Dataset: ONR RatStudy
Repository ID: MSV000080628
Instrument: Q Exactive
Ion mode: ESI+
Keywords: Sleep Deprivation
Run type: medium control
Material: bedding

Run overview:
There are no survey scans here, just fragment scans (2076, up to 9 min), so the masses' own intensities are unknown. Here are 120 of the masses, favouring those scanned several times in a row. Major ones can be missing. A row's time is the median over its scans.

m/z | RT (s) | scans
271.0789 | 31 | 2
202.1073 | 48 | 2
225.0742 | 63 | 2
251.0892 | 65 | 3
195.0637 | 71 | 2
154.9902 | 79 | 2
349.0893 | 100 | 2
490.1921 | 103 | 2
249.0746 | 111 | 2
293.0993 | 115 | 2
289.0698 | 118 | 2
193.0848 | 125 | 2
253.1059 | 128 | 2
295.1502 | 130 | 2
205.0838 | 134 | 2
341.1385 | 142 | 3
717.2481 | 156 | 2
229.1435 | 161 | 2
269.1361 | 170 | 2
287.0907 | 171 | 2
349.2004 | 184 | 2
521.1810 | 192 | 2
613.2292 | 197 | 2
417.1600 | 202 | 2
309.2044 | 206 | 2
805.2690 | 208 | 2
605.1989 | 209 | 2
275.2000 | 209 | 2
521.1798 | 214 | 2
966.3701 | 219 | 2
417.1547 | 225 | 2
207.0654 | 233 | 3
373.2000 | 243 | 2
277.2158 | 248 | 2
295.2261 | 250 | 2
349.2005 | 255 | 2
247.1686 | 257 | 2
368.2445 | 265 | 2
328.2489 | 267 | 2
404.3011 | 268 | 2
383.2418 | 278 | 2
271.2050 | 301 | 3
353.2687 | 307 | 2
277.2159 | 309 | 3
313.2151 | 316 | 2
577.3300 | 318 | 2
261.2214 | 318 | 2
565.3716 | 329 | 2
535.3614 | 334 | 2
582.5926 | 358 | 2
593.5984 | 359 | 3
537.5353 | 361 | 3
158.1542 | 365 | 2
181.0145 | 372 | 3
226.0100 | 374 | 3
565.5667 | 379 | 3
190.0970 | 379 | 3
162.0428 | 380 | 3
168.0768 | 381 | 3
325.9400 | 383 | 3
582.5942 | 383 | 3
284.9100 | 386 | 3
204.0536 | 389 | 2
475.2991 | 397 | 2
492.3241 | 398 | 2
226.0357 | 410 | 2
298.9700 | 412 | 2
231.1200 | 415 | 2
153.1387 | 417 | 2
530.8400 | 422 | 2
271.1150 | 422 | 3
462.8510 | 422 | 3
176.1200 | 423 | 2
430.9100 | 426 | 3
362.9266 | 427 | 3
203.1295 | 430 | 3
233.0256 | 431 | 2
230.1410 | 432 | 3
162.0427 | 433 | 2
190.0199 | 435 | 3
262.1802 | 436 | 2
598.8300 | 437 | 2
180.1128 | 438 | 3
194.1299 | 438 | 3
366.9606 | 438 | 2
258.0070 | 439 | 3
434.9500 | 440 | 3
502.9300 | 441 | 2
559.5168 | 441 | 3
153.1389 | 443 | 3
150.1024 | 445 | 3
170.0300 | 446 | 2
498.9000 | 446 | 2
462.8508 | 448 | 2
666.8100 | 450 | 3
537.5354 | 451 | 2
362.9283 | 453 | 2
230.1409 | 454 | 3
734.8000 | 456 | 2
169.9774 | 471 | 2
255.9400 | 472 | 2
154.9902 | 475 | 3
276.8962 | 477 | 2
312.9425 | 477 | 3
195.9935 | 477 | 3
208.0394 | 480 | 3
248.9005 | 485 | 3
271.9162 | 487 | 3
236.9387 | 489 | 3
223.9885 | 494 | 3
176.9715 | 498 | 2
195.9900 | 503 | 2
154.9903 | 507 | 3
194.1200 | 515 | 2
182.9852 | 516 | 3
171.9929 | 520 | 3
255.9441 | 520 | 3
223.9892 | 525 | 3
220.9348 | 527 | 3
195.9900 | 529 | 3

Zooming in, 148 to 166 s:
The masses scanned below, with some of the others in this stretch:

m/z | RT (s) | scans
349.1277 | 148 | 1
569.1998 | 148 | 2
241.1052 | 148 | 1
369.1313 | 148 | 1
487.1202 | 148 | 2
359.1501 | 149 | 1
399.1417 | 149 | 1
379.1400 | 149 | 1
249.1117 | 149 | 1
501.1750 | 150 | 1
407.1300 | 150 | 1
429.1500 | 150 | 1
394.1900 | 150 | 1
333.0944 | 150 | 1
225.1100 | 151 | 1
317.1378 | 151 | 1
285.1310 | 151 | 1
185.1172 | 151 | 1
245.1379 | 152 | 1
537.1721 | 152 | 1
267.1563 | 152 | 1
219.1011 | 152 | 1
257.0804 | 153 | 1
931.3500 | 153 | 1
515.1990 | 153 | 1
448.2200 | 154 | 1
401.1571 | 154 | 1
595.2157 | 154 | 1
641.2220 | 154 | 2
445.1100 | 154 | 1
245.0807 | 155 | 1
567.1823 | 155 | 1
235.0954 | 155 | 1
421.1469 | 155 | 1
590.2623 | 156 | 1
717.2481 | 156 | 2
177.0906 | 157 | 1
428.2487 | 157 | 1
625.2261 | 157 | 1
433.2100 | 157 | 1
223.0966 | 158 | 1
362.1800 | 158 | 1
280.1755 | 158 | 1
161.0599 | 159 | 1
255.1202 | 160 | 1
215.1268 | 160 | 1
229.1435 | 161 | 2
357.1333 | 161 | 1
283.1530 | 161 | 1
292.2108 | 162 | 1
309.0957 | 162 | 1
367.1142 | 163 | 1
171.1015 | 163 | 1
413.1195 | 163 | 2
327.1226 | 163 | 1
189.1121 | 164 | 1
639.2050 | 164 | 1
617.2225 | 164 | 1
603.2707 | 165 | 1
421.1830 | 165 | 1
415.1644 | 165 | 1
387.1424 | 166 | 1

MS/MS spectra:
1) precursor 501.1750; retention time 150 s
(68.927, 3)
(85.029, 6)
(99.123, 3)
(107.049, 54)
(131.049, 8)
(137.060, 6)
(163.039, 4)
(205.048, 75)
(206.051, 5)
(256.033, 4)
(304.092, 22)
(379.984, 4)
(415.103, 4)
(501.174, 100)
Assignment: Ion C24H30NaO10+, likely [M+Na]+ of C24H30O10; structure open. A better scan would help confirm this.
Peak formulas, by exact mass:
85.029: C4H5O2+
107.049: C7H7O+
131.049: C9H7O+
137.060: C8H9O2+
163.039: C9H7O3+
205.048: C9H10NaO4+
304.092: C14H17NaO6+•
501.174: C24H30NaO10+ precursor

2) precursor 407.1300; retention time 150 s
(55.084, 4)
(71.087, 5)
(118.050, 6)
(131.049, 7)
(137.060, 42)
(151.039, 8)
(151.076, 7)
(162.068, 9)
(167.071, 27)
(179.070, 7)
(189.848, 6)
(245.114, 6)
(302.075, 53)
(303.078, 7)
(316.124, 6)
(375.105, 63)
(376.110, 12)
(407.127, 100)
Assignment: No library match. Ranked ion formulas (unconfirmed): C15H23N2O11+, score 0.20. Precursor loses CH4O to 375.105. By mass alone: 118.050 C4H8NO3+, 71.087 C5H11+.

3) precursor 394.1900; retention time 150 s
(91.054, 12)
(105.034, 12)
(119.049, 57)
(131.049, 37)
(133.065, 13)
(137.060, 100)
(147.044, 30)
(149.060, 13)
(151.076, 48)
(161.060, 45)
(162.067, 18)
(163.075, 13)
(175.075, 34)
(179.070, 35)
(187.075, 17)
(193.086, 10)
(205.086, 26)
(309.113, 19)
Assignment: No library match. Formula: undetermined. By mass alone: 91.054 C7H7+.

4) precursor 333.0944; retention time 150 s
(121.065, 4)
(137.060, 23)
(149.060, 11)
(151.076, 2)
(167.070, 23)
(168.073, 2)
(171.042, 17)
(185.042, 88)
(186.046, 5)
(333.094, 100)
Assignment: Tentatively 1-O-trans-cinnamoyl-beta-D-glucopyranose, O=C(C=Cc1ccccc1)OC1OC(CO)C(O)C(O)C1O or a related isomer (C15H18O7, [M+Na]+).
Peak formulas, by exact mass:
121.065: C8H9O+
137.060: C8H9O2+
149.060: C9H9O2+
167.070: C9H11O3+
171.042: C9H8NaO2+
185.042: C6H10NaO5+
333.094: C15H18NaO7+ precursor

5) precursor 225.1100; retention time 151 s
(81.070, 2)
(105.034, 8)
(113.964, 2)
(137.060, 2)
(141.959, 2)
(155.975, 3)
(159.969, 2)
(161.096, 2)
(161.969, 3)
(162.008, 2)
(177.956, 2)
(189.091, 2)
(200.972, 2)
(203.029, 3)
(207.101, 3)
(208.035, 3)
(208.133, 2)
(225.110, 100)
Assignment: Tentative composition C10H18NaO4+. This spectrum alone may not be enough to confirm it.

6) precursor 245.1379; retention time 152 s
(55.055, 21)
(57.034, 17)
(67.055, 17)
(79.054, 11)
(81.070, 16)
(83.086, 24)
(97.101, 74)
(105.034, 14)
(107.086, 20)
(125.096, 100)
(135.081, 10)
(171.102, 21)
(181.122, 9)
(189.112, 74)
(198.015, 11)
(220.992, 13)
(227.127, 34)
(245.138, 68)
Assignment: Composition C12H21O5+; not identified further.
Peak formulas, by exact mass:
55.055: C4H7+
57.034: C3H5O+
67.055: C5H7+
79.054: C6H7+
81.070: C6H9+
83.086: C6H11+
97.101: C7H13+
105.034: C7H5O+
107.086: C8H11+
125.096: C8H13O+
135.081: C9H11O+
171.102: C9H15O3+
181.122: C11H17O2+
189.112: C9H17O4+
227.127: C12H19O4+
245.138: C12H21O5+ precursor

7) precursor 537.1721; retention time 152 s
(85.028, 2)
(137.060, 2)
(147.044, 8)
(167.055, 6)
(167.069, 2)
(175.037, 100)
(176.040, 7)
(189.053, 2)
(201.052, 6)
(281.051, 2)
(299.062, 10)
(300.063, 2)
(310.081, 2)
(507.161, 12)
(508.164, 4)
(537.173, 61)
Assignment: Ion C27H30NaO10+, likely [M+Na]+ of C27H30O10; structure open.
Candidates for C27H30O10 [M+Na]+, with the chance of each:
0.23 COc1cc(C(CO)C(=O)c2ccc(OC(CO)C(O)c3ccc(O)c(OC)c3)c(OC)c2)ccc1O
0.77 other
Peak formulas, by exact mass:
147.044: C9H7O2+
167.055: C5H11O6+
175.037: C8H8NaO3+
201.052: C10H10NaO3+
507.161: C26H28NaO9+
537.173: C27H30NaO10+ precursor

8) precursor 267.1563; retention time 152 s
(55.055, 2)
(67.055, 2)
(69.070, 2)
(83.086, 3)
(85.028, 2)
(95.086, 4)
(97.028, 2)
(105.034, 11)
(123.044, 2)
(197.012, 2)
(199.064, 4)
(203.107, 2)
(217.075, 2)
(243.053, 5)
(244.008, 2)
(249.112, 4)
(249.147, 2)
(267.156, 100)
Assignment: Tentative composition C13H24NaO4+. This spectrum alone may not be enough to confirm it.
Candidates for C13H24O4 [M+Na]+, with the chance of each:
0.24 Brassylic acid, O=C(O)CCCCCCCCCCCC(=O)O
0.76 other
Peak formulas, by exact mass:
55.055: C4H7+
67.055: C5H7+
69.070: C5H9+
83.086: C6H11+
85.028: C4H5O2+
95.086: C7H11+
97.028: C5H5O2+
105.034: C7H5O+
123.044: C7H7O2+
249.147: C13H22NaO3+
267.156: C13H24NaO4+ precursor

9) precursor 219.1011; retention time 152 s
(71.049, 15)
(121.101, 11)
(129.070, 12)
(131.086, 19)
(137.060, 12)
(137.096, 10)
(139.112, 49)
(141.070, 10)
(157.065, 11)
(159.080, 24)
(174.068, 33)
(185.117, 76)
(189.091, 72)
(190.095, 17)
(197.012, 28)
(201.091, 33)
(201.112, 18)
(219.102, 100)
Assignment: Composition C13H15O3+; not identified further. Possibly formed in the source.
Peak formulas, by exact mass:
71.049: C4H7O+
121.101: C9H13+
129.070: C10H9+
131.086: C10H11+
137.060: C8H9O2+
137.096: C9H13O+
141.070: C11H9+
157.065: C11H9O+
159.080: C11H11O+
174.068: C11H10O2+•
189.091: C12H13O2+
201.091: C13H13O2+
219.102: C13H15O3+ precursor

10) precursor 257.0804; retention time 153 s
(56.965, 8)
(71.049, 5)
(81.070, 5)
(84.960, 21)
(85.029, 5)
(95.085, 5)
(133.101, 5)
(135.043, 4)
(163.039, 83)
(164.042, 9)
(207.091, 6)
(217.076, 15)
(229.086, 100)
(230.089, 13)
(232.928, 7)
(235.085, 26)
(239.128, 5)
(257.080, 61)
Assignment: Tentative composition C15H13O4+.
Peak formulas, by exact mass:
71.049: C4H7O+
85.029: C4H5O2+
135.043: C8H7O2+
163.039: C9H7O3+
229.086: C14H13O3+
257.080: C15H13O4+ precursor

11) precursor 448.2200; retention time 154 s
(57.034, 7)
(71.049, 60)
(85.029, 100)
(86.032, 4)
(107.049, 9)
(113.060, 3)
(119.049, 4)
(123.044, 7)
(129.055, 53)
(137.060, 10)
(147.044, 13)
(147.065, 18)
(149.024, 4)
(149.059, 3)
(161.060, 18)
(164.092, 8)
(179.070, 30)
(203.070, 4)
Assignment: Tentatively CC1OC(OC2C(O)C(CO)OC(OCCc3ccccc3)C2O)C(O)C(O)C1O or a related isomer (C20H30O10, [M+NH4]+).
Peak formulas, by exact mass:
57.034: C3H5O+
71.049: C4H7O+
85.029: C4H5O2+
107.049: C7H7O+
119.049: C8H7O+
123.044: C7H7O2+
129.055: C6H9O3+
137.060: C8H9O2+
147.044: C9H7O2+
147.065: C6H11O4+
161.060: C10H9O2+
164.092: C6H14NO4+
179.070: C10H11O3+
203.070: C12H11O3+

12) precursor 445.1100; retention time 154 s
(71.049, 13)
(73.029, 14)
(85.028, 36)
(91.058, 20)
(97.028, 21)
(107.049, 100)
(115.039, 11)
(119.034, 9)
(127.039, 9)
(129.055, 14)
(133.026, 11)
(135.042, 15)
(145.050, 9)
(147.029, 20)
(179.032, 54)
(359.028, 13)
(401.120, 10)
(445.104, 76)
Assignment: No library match. Formula: undetermined. By mass alone: 115.039 C5H7O3+, 85.028 C4H5O2+, 73.029 C3H5O2+.

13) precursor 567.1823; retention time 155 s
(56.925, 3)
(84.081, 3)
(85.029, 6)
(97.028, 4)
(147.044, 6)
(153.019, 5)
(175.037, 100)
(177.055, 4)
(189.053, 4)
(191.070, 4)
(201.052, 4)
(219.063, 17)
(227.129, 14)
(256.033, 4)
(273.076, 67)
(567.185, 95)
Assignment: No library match. Ranked ion formulas (unconfirmed): C28H32NaO11+, score 0.34. By mass alone: 85.029 C4H5O2+.

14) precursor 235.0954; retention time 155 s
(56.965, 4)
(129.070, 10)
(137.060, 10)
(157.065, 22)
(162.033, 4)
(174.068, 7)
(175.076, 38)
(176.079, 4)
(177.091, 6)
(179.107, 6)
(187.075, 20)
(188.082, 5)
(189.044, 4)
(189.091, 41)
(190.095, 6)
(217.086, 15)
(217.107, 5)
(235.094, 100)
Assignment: Tentative composition C11H16NaO4+. Another ion of the same compound would help confirm this.

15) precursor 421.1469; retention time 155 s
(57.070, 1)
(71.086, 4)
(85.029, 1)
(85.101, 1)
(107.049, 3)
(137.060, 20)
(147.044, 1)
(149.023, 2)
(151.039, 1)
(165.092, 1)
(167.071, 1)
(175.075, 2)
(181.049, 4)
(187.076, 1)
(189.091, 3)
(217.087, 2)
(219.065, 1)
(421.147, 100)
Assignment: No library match. Ranked ion formulas (unconfirmed): C21H25O9+, score 0.30. By mass alone: 85.101 C6H13+, 85.029 C4H5O2+, 71.086 C5H11+, 57.070 C4H9+.

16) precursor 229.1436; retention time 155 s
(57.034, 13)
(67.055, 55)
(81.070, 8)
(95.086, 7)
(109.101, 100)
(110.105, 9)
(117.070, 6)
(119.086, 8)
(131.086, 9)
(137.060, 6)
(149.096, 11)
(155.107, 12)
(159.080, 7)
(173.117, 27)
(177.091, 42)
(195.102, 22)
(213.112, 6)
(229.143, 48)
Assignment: Ion C12H21O4+, likely [M+H]+ of C12H20O4; structure open.
Peak formulas, by exact mass:
57.034: C3H5O+
67.055: C5H7+
81.070: C6H9+
95.086: C7H11+
109.101: C8H13+
117.070: C9H9+
119.086: C9H11+
131.086: C10H11+
149.096: C10H13O+
155.107: C9H15O2+
159.080: C11H11O+
173.117: C9H17O3+
177.091: C11H13O2+
195.102: C11H15O3+
213.112: C11H17O4+
229.143: C12H21O4+ precursor

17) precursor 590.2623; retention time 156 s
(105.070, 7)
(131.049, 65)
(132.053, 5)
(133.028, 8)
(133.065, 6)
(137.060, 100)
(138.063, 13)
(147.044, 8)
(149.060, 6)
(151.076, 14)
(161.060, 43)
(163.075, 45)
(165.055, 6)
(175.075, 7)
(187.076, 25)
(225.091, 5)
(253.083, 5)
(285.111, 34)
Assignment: Ion C30H40NO11+, likely [M+NH4]+ of C30H36O11; structure open.
Peak formulas, by exact mass:
105.070: C8H9+
131.049: C9H7O+
133.028: C8H5O2+
133.065: C9H9O+
137.060: C8H9O2+
147.044: C9H7O2+
149.060: C9H9O2+
151.076: C9H11O2+
161.060: C10H9O2+
163.075: C10H11O2+
165.055: C9H9O3+
175.075: C11H11O2+
187.076: C12H11O2+
225.091: C15H13O2+
285.111: C17H17O4+

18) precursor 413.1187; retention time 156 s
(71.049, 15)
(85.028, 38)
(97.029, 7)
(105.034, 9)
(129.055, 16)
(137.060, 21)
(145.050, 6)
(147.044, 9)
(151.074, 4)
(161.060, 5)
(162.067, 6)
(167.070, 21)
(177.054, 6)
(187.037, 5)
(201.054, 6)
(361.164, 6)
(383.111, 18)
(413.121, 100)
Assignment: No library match. Ranked ion formulas (unconfirmed): C17H21N2O10+, score 0.33; C15H26O11P+, score 0.10. By mass alone: 85.028 C4H5O2+.

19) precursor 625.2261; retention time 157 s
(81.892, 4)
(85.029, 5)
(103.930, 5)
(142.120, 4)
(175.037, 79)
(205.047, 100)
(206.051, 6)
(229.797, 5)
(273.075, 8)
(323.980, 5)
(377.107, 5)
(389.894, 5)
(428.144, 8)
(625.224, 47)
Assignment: Ion C31H38NaO12+, likely [M+Na]+ of C31H38O12; structure open.
Peak formulas, by exact mass:
85.029: C4H5O2+
175.037: C8H8NaO3+
205.047: C9H10NaO4+
625.224: C31H38NaO12+ precursor

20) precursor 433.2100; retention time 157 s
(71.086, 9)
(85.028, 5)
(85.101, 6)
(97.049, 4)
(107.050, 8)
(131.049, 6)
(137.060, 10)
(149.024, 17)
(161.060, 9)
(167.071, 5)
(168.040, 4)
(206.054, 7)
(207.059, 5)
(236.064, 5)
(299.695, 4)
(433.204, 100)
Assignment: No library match. Formula: undetermined. By mass alone: 107.050 C7H7O+, 85.101 C6H13+, 85.028 C4H5O2+, 71.086 C5H11+.

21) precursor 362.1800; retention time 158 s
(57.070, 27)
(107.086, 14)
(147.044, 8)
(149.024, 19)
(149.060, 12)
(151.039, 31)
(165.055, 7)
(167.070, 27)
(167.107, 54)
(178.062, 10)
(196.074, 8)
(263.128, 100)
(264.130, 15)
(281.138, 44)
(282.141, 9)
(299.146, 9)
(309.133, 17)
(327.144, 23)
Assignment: Ion C16H28NO8+, likely [M+NH4]+ of C16H24O8; structure open.
Peak formulas, by exact mass:
57.070: C4H9+
107.086: C8H11+
147.044: C9H7O2+
149.024: C8H5O3+
149.060: C9H9O2+
151.039: C8H7O3+
165.055: C9H9O3+
167.070: C9H11O3+
167.107: C10H15O2+
178.062: C10H10O3+•
263.128: C15H19O4+
281.138: C15H21O5+
309.133: C16H21O6+
327.144: C16H23O7+

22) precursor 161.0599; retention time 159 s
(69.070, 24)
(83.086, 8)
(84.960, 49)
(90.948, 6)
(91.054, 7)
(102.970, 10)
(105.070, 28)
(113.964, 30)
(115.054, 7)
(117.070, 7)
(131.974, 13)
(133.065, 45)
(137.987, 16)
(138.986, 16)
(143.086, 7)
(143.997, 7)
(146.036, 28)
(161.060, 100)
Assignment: Composition C10H9O2+; not identified further.

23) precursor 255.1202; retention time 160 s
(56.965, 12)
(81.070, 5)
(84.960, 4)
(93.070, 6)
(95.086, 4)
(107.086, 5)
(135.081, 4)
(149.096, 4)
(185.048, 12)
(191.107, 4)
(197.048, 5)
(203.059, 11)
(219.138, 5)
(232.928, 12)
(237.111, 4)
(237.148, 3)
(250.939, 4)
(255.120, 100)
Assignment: Composition C11H20NaO5+; not identified further. Another ion of the same compound would help confirm this.

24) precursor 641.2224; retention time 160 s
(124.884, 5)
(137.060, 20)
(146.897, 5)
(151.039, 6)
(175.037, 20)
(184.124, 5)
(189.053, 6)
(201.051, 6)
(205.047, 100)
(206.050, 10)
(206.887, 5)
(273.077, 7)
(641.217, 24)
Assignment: Ion C31H38NaO13+, likely [M+Na]+ of C31H38O13; structure open. A better scan would help confirm this.
Peak formulas, by exact mass:
137.060: C8H9O2+
151.039: C8H7O3+
175.037: C8H8NaO3+
189.053: C9H10NaO3+
201.051: C10H10NaO3+
205.047: C9H10NaO4+
273.077: C15H13O5+
641.217: C31H38NaO13+ precursor

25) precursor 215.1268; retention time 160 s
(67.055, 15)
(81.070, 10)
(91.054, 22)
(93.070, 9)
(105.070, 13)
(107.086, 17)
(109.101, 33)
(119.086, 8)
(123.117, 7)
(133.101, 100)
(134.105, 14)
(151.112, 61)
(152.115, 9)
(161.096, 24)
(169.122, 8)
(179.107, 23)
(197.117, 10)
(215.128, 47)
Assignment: Tentatively the lipid FA 11:2;O2 (C11H18O4, [M+H]+).
Peak formulas, by exact mass:
67.055: C5H7+
81.070: C6H9+
91.054: C7H7+
93.070: C7H9+
105.070: C8H9+
107.086: C8H11+
109.101: C8H13+
119.086: C9H11+
123.117: C9H15+
133.101: C10H13+
151.112: C10H15O+
161.096: C11H13O+
169.122: C10H17O2+
179.107: C11H15O2+
197.117: C11H17O3+
215.128: C11H19O4+ precursor

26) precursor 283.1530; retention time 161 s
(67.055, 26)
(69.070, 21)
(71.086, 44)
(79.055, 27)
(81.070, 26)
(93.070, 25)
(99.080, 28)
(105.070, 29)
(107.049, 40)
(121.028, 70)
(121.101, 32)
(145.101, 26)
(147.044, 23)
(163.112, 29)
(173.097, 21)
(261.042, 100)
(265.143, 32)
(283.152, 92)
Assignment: Ion C15H23O5+, likely [M+H]+ of C15H22O5; structure open.
Candidates for C15H22O5 [M+H]+, with the chance of each:
0.15 artemisinin, CC1CCC2C(C)C(=O)OC3OC4(C)CCC1C32OO4
0.85 other
Peak formulas, by exact mass:
67.055: C5H7+
69.070: C5H9+
71.086: C5H11+
79.055: C6H7+
81.070: C6H9+
93.070: C7H9+
99.080: C6H11O+
105.070: C8H9+
107.049: C7H7O+
121.028: C7H5O2+
121.101: C9H13+
145.101: C11H13+
147.044: C9H7O2+
163.112: C11H15O+
173.097: C12H13O+
265.143: C15H21O4+
283.152: C15H23O5+ precursor

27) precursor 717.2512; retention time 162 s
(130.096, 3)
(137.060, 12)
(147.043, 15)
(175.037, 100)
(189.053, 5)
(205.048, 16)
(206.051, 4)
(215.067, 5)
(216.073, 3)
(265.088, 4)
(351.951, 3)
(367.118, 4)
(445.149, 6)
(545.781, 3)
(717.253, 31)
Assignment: Tentative composition C37H42NaO13+. Another ion of the same compound would help confirm this.
Peak formulas, by exact mass:
137.060: C8H9O2+
147.043: C9H7O2+
175.037: C8H8NaO3+
189.053: C9H10NaO3+
205.048: C9H10NaO4+
215.067: C11H12NaO3+
717.253: C37H42NaO13+ precursor

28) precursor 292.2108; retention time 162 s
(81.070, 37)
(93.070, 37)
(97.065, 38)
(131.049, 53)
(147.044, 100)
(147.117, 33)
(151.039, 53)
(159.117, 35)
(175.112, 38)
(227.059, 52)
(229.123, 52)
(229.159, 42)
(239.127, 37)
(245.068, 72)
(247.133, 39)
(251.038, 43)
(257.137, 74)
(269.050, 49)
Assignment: Tentative composition C14H30NO5+. A better scan would help confirm this.

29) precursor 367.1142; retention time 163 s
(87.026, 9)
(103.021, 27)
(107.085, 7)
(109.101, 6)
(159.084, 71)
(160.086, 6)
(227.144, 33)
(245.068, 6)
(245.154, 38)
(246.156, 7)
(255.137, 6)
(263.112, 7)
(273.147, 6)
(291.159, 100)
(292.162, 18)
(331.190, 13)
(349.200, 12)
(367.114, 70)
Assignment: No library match. Formula: undetermined. By mass alone: 109.101 C8H13+, 107.085 C8H11+.

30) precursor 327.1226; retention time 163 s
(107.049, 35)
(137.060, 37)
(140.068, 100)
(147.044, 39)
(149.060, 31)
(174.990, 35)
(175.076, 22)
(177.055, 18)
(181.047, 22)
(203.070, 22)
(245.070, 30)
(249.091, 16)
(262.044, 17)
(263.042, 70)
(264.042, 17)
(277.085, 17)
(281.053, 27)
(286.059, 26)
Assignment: Ion C19H19O5+, likely [M+H]+ of C19H18O5; structure open.

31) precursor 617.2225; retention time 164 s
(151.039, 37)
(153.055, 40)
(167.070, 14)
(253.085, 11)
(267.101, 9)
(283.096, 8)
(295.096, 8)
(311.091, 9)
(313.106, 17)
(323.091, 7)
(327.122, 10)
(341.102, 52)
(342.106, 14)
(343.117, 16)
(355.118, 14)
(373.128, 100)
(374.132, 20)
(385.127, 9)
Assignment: Ion C31H37O13+, likely [M+H]+ of C31H36O13; structure open.
Peak formulas, by exact mass:
151.039: C8H7O3+
153.055: C8H9O3+
167.070: C9H11O3+
253.085: C16H13O3+
267.101: C17H15O3+
283.096: C17H15O4+
295.096: C18H15O4+
311.091: C18H15O5+
313.106: C18H17O5+
323.091: C19H15O5+
327.122: C19H19O5+
341.102: C19H17O6+
343.117: C19H19O6+
355.118: C20H19O6+
373.128: C20H21O7+
385.127: C21H21O7+

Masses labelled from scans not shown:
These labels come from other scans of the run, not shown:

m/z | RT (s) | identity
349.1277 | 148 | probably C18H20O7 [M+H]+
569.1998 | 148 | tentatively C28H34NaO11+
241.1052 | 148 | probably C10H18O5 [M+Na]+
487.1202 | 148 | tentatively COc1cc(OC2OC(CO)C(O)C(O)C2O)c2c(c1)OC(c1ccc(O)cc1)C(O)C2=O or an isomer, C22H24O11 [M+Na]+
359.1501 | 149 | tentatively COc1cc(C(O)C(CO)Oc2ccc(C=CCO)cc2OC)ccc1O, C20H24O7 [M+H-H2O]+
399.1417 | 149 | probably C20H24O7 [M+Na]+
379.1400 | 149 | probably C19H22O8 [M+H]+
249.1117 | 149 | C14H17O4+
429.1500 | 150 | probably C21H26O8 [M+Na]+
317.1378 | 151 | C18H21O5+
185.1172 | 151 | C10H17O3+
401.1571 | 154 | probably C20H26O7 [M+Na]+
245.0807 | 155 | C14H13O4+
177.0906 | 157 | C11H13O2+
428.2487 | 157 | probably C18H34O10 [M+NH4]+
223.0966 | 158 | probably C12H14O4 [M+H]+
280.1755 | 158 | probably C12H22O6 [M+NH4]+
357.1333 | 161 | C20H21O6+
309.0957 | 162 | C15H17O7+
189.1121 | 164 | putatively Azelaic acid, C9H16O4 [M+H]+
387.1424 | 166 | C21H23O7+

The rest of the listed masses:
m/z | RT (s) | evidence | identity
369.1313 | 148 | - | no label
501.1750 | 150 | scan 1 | probably C24H30O10 [M+Na]+
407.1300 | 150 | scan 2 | no label
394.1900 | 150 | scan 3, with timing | probably [M+NH4]+ of the molecule that gives 359.1501 (tentatively COc1cc(C(O)C(CO)Oc2ccc(C=CCO)cc2OC)ccc1O)
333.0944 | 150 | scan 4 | tentatively 1-O-trans-cinnamoyl-beta-D-glucopyranose or an isomer, C15H18O7 [M+Na]+
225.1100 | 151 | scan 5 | tentatively C10H18NaO4+
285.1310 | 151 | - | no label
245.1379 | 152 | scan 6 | C12H21O5+
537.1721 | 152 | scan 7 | probably C27H30O10 [M+Na]+
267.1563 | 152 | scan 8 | tentatively C13H24NaO4+
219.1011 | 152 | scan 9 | C13H15O3+
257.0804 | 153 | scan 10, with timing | tentatively C15H13O4+, though it may just be [M+K]+ of the molecule that gives 241.1052 (C10H18O5)
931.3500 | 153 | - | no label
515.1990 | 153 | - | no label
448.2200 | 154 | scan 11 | tentatively CC1OC(OC2C(O)C(CO)OC(OCCc3ccccc3)C2O)C(O)C(O)C1O or an isomer, C20H30O10 [M+NH4]+
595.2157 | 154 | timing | probably [M+Na]+ of the molecule that gives 590.2623 (C30H36O11)
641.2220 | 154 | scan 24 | probably C31H38O13 [M+Na]+
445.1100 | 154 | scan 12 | no label
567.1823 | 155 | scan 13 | no label
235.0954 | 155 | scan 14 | tentatively C11H16NaO4+
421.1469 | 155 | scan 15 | no label
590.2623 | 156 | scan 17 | probably C30H36O11 [M+NH4]+
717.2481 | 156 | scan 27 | tentatively C37H42NaO13+
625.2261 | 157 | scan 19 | probably C31H38O12 [M+Na]+
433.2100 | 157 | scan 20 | no label
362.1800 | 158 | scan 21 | probably C16H24O8 [M+NH4]+
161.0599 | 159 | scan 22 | probably C10H9O2+
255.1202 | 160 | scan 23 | probably C11H20NaO5+
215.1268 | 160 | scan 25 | tentatively FA 11:2;O2, C11H18O4 [M+H]+
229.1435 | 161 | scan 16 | probably C12H20O4 [M+H]+
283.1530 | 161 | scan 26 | probably C15H22O5 [M+H]+
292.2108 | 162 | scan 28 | tentatively C14H30NO5+
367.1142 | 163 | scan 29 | no label
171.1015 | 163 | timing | probably [M+H-H2O]+ of the molecule that gives 189.1121 (putatively Azelaic acid)
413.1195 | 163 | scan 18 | no label
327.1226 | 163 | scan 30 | probably C19H18O5 [M+H]+
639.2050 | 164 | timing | probably [M+Na]+ of the molecule that gives 617.2225 (C31H36O13)
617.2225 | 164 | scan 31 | probably C31H36O13 [M+H]+
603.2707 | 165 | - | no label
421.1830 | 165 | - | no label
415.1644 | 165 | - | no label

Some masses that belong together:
- At 149 s, 2 masses probably come from one molecule, tentatively COc1cc(C(O)C(CO)Oc2ccc(C=CCO)cc2OC)ccc1O (C20H24O7): 359.1501 [M+H-H2O]+ and 394.1900 [M+NH4]+.
- At 156 s, 2 masses probably come from one molecule, C30H36O11: 590.2623 [M+NH4]+ and 595.2157 [M+Na]+.
- At 164 s, 2 masses probably come from one molecule, putatively Azelaic acid (C9H16O4): 189.1121 [M+H]+ and 171.1015 [M+H-H2O]+.
- At 164 s, 2 masses probably come from one molecule, C31H36O13: 617.2225 [M+H]+ and 639.2050 [M+Na]+.